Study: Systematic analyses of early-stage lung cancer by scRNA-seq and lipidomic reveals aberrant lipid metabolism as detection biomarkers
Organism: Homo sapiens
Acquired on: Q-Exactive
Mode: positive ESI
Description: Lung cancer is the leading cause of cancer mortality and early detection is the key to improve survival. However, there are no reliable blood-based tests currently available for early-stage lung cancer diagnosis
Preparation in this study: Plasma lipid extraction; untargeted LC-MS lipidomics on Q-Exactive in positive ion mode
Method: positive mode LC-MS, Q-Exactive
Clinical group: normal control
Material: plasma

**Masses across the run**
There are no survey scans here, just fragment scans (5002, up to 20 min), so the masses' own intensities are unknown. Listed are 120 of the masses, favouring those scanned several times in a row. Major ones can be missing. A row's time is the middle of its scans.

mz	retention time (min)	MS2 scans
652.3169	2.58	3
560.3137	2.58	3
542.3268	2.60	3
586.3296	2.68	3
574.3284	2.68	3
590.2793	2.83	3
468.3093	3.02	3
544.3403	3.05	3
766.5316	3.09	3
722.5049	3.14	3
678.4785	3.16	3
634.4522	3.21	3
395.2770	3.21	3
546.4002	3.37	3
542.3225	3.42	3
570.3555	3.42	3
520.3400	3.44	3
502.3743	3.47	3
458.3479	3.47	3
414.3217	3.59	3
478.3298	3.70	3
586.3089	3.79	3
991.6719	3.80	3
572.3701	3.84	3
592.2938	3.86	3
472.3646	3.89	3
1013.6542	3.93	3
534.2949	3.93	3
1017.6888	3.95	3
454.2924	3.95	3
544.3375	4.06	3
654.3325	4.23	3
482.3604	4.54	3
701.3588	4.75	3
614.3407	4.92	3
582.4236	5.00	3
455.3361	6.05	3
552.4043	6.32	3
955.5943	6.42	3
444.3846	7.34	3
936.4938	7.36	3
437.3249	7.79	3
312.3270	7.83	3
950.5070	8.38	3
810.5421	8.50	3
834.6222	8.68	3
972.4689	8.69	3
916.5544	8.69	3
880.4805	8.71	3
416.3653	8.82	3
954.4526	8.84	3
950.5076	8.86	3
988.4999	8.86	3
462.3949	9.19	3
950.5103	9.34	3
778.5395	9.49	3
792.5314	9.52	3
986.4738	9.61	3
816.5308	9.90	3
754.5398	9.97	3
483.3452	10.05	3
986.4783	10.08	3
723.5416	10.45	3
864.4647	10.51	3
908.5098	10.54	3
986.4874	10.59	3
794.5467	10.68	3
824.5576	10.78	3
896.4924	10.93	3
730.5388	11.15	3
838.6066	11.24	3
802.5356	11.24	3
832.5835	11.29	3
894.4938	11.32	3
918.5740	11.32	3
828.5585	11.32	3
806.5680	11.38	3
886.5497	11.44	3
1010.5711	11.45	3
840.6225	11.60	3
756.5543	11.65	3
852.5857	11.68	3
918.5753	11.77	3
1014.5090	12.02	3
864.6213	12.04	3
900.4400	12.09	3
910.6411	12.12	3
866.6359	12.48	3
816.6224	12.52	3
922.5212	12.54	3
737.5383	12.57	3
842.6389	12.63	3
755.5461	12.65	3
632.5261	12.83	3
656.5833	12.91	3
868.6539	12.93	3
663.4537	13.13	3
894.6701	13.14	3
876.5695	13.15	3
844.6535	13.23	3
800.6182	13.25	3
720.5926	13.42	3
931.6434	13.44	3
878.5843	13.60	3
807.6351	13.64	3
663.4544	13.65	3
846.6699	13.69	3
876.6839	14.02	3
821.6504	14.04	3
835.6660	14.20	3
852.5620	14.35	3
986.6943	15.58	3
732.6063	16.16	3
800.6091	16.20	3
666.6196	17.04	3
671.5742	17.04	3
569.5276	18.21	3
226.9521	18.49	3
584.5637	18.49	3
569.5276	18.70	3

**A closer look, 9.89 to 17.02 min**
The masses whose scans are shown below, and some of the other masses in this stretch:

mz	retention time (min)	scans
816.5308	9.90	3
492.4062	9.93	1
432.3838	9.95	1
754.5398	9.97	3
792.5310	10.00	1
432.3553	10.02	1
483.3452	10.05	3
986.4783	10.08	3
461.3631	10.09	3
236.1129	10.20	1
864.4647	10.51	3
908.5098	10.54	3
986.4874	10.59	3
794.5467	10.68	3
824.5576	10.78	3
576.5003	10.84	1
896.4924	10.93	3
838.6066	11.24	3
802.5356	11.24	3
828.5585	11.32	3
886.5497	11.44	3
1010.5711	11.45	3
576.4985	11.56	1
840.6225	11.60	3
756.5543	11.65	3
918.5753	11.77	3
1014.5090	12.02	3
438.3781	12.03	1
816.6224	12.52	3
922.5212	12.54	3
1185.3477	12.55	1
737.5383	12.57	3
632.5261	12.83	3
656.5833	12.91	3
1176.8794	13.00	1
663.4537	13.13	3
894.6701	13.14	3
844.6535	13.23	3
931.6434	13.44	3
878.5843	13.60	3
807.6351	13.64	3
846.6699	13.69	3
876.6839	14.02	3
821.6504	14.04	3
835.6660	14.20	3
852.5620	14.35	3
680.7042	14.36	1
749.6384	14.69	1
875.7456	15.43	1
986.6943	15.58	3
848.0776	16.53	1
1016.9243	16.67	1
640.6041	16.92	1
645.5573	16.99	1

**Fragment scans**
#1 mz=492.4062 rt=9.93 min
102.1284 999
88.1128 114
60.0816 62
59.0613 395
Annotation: Ion formula probably C30H54NO4+. Confidence 0.65.
Annotated peaks:
  60.0816 = C3H10N+
  88.1128 = C5H14N+
  102.1284 = C6H16N+

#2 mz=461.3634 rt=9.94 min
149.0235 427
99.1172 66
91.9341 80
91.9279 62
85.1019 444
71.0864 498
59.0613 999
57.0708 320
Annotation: Ion formula C29H49O4+; adduct and structure open. Confidence 1.00. Likely class: Benzene and substituted derivatives.
Annotated peaks:
  57.0708 = C4H9+
  71.0864 = C5H11+
  85.1019 = C6H13+
  99.1172 = C7H15+
  149.0235 = C8H5O3+

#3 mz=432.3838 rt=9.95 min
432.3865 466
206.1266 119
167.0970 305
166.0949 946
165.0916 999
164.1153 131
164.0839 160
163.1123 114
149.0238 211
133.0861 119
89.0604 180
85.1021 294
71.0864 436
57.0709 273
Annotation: Ion formula probably C28H50NO2+. Confidence 0.67.
Annotated peaks:
  57.0709 = C4H9+
  71.0864 = C5H11+
  85.1021 = C6H13+
  163.1123 = C11H15O+
  165.0916 = C10H13O2+
  432.3865 = C28H50NO2+ (precursor)

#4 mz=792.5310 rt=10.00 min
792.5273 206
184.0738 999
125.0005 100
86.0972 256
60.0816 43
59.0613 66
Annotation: Low-mass fragments fit 86.0972 C5H12N+, 59.0613 C2H7N2+.

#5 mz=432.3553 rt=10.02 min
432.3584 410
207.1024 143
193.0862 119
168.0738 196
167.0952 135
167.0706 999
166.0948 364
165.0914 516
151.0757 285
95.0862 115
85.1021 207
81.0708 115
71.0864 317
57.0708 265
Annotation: Low-mass fragments fit 95.0862 C7H11+, 85.1021 C6H13+, 81.0708 C6H9+, 71.0864 C5H11+, 57.0708 C4H9+.

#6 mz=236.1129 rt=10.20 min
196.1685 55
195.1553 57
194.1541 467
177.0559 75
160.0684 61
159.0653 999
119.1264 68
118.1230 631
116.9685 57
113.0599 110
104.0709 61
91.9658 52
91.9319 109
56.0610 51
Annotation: Ion formula C9H18NO6+; adduct and structure open. A better scan would help confirm this. Confidence 0.98.
Annotated peaks:
  113.0599 = C6H9O2+
  159.0653 = C7H11O4+ (C2H7NO2 lost)

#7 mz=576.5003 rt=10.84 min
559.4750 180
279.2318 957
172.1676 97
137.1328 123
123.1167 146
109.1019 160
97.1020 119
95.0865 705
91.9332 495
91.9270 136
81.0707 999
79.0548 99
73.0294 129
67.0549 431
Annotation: Ion C36H66NO4+, likely [M+NH4]+ of C36H62O4; structure open. Confidence 0.77.
Annotated peaks:
  67.0549 = C5H7+
  73.0294 = C3H5O2+
  79.0548 = C6H7+
  81.0707 = C6H9+
  95.0865 = C7H11+
  97.1020 = C7H13+
  109.1019 = C8H13+
  123.1167 = C9H15+
  137.1328 = C10H17+
  279.2318 = C18H31O2+
  559.4750 = C36H63O4+ (NH3 lost)
Chance of each structure for C36H62O4 [M+NH4]+:
  CCCCCC=CCC=CCCCCCCCC(=O)OC(C=CC=CCCCCCCCC(=O)O)CCCCC: 7%
  CCCCCC=CCC=CCCCCCCCC(=O)OC(CCCCCCC=CCC=CCCCCC)C(=O)O: 6%
  something else: 87%

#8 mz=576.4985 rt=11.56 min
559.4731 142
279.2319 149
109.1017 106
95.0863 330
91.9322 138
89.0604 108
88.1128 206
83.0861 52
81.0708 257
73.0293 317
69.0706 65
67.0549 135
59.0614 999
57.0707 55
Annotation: Ion formula probably C36H66NO4+. A better scan would help confirm this. Confidence 0.66.
Annotated peaks:
  57.0707 = C4H9+
  67.0549 = C5H7+
  69.0706 = C5H9+
  73.0293 = C3H5O2+
  81.0708 = C6H9+
  83.0861 = C6H11+
  95.0863 = C7H11+
  109.1017 = C8H13+
  279.2319 = C18H31O2+
  559.4731 = C36H63O4+ (NH3 lost)

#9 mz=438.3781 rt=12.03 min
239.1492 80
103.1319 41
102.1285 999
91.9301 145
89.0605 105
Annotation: Ion formula probably C23H52NO6+. Confidence 0.76.
Annotated peaks:
  239.1492 = C10H23O6+

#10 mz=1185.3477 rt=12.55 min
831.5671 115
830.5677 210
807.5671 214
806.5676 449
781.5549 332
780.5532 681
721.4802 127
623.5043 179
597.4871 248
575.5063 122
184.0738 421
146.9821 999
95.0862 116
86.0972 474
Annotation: Low-mass fragments fit 95.0862 C7H11+, 86.0972 C5H12N+.

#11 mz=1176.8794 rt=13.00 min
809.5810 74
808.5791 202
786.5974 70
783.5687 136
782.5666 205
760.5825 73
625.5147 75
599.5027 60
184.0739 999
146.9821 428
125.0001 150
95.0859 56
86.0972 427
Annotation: Low-mass fragments fit 95.0859 C7H11+, 86.0972 C5H12N+.

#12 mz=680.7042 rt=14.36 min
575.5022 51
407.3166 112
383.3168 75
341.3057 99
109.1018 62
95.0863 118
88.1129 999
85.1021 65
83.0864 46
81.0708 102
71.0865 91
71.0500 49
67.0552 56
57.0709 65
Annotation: Low-mass fragments fit 109.1018 C8H13+, 95.0863 C7H11+, 88.1129 C5H14N+, 85.1021 C6H13+, 81.0708 C6H9+, 71.0865 C5H11+, 67.0552 C5H7+, 57.0709 C4H9+. Formula candidates: C48H90N+, score 0.14.

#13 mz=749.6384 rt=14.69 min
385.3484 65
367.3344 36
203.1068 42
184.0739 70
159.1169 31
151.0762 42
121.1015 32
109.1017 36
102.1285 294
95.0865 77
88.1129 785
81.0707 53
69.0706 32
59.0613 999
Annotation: Ion formula probably C45H85N2O6+. Another ion of the same compound would help confirm this. Confidence 0.55.
Annotated peaks:
  59.0613 = C2H7N2+
  81.0707 = C6H9+
  88.1129 = C5H14N+
  95.0865 = C7H11+
  102.1285 = C6H16N+
  151.0762 = C9H11O2+
  203.1068 = C13H15O2+
  385.3484 = C27H45O+

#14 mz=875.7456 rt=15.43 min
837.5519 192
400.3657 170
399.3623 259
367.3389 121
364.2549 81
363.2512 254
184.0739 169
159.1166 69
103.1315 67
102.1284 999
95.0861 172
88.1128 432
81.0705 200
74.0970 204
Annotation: Low-mass fragments fit 102.1284 C6H16N+, 95.0861 C7H11+, 88.1128 C5H14N+, 81.0705 C6H9+, 74.0970 C4H12N+.

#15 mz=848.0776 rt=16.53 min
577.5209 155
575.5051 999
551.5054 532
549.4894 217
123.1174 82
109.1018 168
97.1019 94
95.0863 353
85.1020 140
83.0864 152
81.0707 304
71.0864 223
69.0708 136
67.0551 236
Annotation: Low-mass fragments fit 123.1174 C9H15+, 109.1018 C8H13+, 97.1019 C7H13+, 95.0863 C7H11+, 85.1020 C6H13+, 83.0864 C6H11+, 81.0707 C6H9+, 71.0864 C5H11+, 69.0708 C5H9+, 67.0551 C5H7+.

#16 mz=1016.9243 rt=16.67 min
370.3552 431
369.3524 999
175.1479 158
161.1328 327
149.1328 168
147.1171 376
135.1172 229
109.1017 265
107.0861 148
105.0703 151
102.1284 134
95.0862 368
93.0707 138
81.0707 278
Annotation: Low-mass fragments fit 109.1017 C8H13+, 107.0861 C8H11+, 105.0703 C8H9+, 102.1284 C6H16N+, 95.0862 C7H11+, 93.0707 C7H9+, 81.0707 C6H9+.

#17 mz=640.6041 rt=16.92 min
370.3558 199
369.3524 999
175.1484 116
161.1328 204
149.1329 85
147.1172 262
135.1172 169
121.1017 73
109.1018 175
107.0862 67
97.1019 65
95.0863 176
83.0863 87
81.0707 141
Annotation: Level 3: CE 16:1 | C43H74O2 | [M+NH4]+. Double-bond position and branching are not determined.
Annotated peaks:
  81.0707 = C6H9+
  83.0863 = C6H11+
  95.0863 = C7H11+
  97.1019 = C7H13+
  107.0862 = C8H11+
  109.1018 = C8H13+
  121.1017 = C9H13+
  135.1172 = C10H15+
  147.1172 = C11H15+
  149.1329 = C11H17+
  161.1328 = C12H17+
  175.1484 = C13H19+
  369.3524 = C27H45+

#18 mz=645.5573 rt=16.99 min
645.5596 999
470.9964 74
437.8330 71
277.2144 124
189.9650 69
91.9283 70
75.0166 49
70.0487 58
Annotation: Elutes with scan 17, and together they fit one molecule, C43H74O2, as [M+NH4]+ there and [M+Na]+ here. The ion is then C43H74NaO2+.

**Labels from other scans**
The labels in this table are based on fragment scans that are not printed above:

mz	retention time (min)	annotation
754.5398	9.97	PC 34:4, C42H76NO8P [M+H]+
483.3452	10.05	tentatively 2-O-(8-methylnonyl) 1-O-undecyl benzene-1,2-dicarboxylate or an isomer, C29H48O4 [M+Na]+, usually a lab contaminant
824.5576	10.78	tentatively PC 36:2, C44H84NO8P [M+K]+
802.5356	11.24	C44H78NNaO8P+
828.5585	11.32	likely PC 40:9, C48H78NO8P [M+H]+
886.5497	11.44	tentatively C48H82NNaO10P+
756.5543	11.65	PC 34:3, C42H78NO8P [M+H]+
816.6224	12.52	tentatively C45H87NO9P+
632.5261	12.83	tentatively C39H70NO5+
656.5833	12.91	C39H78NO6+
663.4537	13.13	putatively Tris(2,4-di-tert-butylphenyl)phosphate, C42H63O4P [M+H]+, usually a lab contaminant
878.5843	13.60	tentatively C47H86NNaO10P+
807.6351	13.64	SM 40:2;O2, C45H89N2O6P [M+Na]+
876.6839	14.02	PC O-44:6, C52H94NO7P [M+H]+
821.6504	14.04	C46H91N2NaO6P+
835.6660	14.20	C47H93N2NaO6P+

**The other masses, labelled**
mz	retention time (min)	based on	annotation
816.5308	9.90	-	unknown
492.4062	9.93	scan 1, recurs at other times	tentatively C30H54NO4+ (perhaps background, or a peak's tail)
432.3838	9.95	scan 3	tentatively C28H50NO2+
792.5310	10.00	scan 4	unknown
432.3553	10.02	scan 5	unknown
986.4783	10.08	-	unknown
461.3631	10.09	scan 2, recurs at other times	C29H49O4+ (perhaps background, or a peak's tail)
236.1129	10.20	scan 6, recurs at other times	probably C9H18NO6+ (perhaps background, or a peak's tail)
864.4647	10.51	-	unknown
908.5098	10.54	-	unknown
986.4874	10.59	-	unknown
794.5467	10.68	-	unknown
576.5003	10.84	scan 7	probably C36H62O4 [M+NH4]+
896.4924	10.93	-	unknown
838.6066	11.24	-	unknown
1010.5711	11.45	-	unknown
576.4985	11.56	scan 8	tentatively C36H66NO4+
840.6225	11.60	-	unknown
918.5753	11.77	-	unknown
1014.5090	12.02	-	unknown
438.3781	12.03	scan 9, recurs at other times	tentatively C23H52NO6+ (perhaps background, or a peak's tail)
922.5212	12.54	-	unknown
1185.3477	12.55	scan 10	unknown
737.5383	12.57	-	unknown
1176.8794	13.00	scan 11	unknown
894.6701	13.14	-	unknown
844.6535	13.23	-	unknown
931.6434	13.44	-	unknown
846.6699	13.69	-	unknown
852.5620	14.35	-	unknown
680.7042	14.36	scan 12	unknown
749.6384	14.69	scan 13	tentatively C45H85N2O6+
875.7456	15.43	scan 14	unknown
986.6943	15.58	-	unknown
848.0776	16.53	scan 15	unknown
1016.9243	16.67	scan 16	unknown
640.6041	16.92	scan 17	CE 16:1, C43H74O2 [M+NH4]+
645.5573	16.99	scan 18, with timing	probably [M+Na]+ of the molecule that gives 640.6041 (CE 16:1)

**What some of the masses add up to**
- At 16.92 min, 2 masses probably come from one molecule, CE 16:1 (C43H74O2): 640.6041 [M+NH4]+ and 645.5573 [M+Na]+.